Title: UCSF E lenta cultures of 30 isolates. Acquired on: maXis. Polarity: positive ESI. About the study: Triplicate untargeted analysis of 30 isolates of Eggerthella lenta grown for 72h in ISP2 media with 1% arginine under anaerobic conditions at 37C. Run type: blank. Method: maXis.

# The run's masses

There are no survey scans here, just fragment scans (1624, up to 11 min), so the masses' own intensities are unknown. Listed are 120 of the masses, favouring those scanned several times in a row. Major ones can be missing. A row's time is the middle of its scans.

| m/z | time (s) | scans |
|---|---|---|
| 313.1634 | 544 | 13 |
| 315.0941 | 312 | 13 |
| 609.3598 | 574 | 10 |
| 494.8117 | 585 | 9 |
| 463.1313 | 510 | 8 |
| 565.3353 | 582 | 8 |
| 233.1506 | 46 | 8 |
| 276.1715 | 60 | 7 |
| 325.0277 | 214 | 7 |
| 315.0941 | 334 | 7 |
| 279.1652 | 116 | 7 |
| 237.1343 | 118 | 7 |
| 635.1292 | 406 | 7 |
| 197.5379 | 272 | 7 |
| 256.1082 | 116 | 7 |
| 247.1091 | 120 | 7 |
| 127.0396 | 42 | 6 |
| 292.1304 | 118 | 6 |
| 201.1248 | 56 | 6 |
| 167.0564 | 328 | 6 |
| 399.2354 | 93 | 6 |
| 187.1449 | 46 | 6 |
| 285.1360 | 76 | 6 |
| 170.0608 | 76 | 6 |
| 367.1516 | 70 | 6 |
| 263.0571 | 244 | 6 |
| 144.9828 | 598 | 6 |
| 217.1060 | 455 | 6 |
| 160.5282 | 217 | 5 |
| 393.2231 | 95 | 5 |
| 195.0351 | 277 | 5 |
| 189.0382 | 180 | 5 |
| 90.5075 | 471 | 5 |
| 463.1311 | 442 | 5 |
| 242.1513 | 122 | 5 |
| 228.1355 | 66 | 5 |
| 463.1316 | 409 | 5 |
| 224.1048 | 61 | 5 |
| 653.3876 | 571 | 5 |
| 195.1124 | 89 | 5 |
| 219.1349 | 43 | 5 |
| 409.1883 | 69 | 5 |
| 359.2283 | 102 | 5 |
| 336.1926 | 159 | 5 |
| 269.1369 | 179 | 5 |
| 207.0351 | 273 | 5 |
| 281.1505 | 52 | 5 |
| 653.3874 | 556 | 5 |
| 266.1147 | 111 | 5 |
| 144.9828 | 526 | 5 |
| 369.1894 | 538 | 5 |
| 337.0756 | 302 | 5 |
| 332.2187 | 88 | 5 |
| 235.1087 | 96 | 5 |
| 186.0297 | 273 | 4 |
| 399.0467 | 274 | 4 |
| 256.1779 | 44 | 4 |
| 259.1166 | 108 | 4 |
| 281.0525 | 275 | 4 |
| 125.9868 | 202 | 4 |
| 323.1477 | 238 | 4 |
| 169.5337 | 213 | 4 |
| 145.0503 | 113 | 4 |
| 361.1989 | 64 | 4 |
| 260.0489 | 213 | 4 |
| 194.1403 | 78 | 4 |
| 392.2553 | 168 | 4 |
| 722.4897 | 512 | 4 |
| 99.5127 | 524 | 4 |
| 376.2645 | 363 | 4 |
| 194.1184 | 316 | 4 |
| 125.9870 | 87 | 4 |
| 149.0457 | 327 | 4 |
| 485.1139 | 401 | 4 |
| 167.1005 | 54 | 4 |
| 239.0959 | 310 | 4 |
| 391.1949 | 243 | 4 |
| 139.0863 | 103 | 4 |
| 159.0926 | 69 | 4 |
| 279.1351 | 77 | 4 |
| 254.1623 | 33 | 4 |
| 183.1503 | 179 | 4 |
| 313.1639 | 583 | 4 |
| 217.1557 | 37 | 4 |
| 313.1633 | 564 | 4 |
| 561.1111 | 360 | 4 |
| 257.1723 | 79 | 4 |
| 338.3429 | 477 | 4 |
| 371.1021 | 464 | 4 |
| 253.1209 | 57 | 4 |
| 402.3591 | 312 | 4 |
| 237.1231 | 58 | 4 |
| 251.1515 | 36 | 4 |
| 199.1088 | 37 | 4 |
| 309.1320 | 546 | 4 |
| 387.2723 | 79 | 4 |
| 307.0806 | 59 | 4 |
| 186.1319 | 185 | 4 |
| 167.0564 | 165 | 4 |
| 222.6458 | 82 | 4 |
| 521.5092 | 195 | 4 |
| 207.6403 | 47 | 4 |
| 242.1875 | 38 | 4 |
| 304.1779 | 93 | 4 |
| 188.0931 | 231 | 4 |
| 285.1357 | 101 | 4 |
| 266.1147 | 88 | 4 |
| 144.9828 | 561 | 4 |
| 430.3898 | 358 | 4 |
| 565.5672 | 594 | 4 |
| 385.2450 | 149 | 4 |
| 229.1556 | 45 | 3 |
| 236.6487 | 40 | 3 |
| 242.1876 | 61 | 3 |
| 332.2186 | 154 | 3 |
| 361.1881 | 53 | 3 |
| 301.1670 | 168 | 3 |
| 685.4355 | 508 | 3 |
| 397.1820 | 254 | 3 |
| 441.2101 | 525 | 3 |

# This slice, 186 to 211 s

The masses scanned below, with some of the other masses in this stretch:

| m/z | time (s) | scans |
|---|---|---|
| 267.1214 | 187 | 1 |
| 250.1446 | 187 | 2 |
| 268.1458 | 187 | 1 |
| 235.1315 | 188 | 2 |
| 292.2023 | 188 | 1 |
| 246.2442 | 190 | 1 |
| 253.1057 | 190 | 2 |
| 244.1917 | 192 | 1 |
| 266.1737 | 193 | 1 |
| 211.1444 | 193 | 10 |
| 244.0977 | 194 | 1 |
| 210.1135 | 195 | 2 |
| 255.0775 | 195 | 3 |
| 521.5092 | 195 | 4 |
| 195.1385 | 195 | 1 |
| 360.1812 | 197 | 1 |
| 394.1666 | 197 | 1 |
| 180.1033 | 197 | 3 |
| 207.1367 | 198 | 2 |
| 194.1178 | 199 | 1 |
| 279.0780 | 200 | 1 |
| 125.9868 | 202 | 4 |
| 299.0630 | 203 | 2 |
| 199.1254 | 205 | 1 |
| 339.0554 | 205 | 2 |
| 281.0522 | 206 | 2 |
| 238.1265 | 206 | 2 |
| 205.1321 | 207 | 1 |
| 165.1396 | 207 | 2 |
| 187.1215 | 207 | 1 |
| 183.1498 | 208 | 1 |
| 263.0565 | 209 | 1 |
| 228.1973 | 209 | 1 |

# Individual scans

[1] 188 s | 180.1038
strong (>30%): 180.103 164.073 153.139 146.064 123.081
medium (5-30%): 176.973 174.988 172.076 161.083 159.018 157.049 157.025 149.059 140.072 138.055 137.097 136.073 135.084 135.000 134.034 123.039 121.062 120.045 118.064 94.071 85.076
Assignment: Fragments with one fitting formula: 137.097 C9H13O+, 123.081 C8H11O+.

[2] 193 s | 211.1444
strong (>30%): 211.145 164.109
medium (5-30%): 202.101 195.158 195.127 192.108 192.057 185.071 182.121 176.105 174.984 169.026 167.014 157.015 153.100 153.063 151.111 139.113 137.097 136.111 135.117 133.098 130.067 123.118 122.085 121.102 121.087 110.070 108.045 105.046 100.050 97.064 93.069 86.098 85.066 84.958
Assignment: Best ion formula, uncertain: C11H19N2O2+.

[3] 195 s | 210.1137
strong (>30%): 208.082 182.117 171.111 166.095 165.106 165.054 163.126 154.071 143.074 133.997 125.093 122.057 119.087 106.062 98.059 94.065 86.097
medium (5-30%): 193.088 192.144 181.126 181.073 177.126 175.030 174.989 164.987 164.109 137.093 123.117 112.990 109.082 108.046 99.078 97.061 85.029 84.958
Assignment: Best ion formula, uncertain: C11H16NO3+. Some main peaks are unassigned, so the spectrum may be mixed.

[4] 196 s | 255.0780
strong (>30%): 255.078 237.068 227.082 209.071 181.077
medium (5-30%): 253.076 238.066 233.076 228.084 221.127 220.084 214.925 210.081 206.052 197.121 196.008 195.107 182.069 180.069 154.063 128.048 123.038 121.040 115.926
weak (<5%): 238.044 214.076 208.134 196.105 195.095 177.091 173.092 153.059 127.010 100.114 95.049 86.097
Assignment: Likely formula C14H10N2O3 ([M+H]+, ion C14H11N2O3+). A better scan would help confirm this. Estimated probability 0.78.
Assigned peaks:
- 95.049 = C6H7O+ (loss of C8H4N2O2)
- 121.040 = C6H5N2O+ (loss of C8H6O2)
- 180.069 = C12H8N2+•
- 181.077 = C12H9N2+ (loss of C2H2O3)
- 209.071 = C13H9N2O+ (loss of CH2O2)
- 227.082 = C13H11N2O2+ (loss of CO)
- 255.078 = precursor

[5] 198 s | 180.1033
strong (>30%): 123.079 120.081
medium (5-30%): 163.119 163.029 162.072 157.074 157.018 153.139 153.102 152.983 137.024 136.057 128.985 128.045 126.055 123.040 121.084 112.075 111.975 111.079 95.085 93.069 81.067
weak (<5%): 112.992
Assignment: Best ion formula, uncertain: C10H14NO2+.

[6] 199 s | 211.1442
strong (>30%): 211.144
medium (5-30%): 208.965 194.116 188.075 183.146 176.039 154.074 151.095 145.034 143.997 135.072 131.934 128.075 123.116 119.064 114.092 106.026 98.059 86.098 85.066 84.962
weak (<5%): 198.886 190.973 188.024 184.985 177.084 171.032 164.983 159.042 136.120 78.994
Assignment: Best ion formula, uncertain: C11H19N2O2+.

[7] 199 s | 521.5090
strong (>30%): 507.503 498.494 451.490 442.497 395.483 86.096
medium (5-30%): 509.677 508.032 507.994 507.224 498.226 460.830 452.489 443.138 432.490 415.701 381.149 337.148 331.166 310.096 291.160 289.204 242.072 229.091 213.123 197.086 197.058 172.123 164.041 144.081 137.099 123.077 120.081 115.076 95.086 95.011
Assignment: Fragments with one fitting formula: 144.081 C10H10N+, 120.081 C8H10N+, 95.086 C7H11+, 86.096 C5H12N+.

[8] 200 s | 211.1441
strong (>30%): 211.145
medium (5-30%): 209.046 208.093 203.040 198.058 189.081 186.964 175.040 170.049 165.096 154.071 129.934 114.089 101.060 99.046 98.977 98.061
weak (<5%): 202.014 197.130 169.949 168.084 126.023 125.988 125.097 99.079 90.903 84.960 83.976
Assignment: Best ion formula, uncertain: C11H19N2O2+.

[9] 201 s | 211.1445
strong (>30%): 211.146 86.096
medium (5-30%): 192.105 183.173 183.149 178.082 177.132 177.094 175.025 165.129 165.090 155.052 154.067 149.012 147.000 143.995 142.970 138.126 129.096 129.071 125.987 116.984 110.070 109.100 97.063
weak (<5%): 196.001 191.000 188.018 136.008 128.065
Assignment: Precursor loses CO to 183.149. Fragments with one fitting formula: 86.096 C5H12N+.

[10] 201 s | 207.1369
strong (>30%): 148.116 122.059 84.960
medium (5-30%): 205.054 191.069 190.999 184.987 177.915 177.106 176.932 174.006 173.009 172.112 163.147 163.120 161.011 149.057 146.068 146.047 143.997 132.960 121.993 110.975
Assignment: Precursor loses CO2 to 163.147.

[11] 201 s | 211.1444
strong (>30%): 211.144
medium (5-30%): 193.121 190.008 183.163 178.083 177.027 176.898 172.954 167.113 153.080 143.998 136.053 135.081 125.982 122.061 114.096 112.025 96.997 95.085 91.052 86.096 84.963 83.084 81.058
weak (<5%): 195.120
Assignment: Best ion formula, uncertain: C11H19N2O2+.

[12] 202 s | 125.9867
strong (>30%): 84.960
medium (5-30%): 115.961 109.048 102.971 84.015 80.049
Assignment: Probably not a sample metabolite as such: calcium adduct ion, CaC3H4NO2+. Estimated probability 0.65.

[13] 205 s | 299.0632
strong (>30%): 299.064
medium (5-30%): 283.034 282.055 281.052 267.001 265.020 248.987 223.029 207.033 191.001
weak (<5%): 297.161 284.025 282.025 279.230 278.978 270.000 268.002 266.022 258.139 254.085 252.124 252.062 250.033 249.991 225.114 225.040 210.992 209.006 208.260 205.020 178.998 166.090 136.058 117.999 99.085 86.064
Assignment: Likely siloxane background ion. Estimated probability 0.95.

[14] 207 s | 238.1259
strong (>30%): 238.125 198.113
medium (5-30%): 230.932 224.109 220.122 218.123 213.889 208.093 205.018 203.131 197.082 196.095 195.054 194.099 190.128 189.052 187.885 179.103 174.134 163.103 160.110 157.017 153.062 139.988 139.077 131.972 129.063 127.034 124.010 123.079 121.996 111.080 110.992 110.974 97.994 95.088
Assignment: Fragments with one fitting formula: 174.134 C6H16N5O+.

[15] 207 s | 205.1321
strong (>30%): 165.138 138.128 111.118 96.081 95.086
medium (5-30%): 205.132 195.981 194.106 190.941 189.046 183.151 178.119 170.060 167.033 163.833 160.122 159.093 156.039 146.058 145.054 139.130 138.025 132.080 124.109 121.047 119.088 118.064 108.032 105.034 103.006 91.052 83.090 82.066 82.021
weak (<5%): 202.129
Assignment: Best ion formula, uncertain: C10H18N2NaO+. Another ion of the same compound would help confirm this.

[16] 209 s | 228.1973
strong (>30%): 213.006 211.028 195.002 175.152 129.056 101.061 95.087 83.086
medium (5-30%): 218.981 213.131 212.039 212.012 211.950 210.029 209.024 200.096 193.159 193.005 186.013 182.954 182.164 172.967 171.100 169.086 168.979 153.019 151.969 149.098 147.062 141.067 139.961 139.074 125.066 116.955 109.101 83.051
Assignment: Best ion formula, uncertain: C13H26NO2+. This spectrum alone may not be enough to confirm it. Some main peaks are unassigned, so the spectrum may be mixed.

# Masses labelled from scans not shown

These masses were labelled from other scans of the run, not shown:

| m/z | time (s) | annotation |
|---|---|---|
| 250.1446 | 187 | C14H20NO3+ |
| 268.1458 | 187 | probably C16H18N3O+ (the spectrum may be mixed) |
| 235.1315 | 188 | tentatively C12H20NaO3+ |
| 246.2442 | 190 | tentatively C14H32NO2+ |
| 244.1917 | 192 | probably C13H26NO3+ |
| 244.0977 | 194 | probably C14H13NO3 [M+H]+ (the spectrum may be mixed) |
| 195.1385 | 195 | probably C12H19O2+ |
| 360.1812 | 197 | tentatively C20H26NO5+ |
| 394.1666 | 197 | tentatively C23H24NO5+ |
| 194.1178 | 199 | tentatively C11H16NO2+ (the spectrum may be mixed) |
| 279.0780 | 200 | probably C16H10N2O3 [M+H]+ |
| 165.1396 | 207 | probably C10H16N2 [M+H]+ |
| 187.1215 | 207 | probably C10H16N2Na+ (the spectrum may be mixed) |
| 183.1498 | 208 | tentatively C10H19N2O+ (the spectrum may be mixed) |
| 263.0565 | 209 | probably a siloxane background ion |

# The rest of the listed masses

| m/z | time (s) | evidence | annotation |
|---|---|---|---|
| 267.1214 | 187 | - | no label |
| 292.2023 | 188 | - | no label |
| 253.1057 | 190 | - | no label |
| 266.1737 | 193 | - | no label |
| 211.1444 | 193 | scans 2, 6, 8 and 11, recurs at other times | tentatively C11H19N2O2+ (perhaps background, or a peak's tail) |
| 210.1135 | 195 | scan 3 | tentatively C11H16NO3+ (the spectrum may be mixed) |
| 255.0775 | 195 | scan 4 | probably C14H10N2O3 [M+H]+ |
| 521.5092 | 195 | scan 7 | no label |
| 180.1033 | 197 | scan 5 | tentatively C10H14NO2+ |
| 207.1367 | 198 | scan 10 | no label |
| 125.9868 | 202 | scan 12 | probably a calcium adduct ion |
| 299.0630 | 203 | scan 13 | probably a siloxane background ion |
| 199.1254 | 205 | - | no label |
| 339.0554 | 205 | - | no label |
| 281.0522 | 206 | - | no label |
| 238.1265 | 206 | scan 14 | no label |
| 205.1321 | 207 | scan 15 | tentatively C10H18N2NaO+ |
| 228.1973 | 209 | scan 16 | tentatively C13H26NO2+ (the spectrum may be mixed) |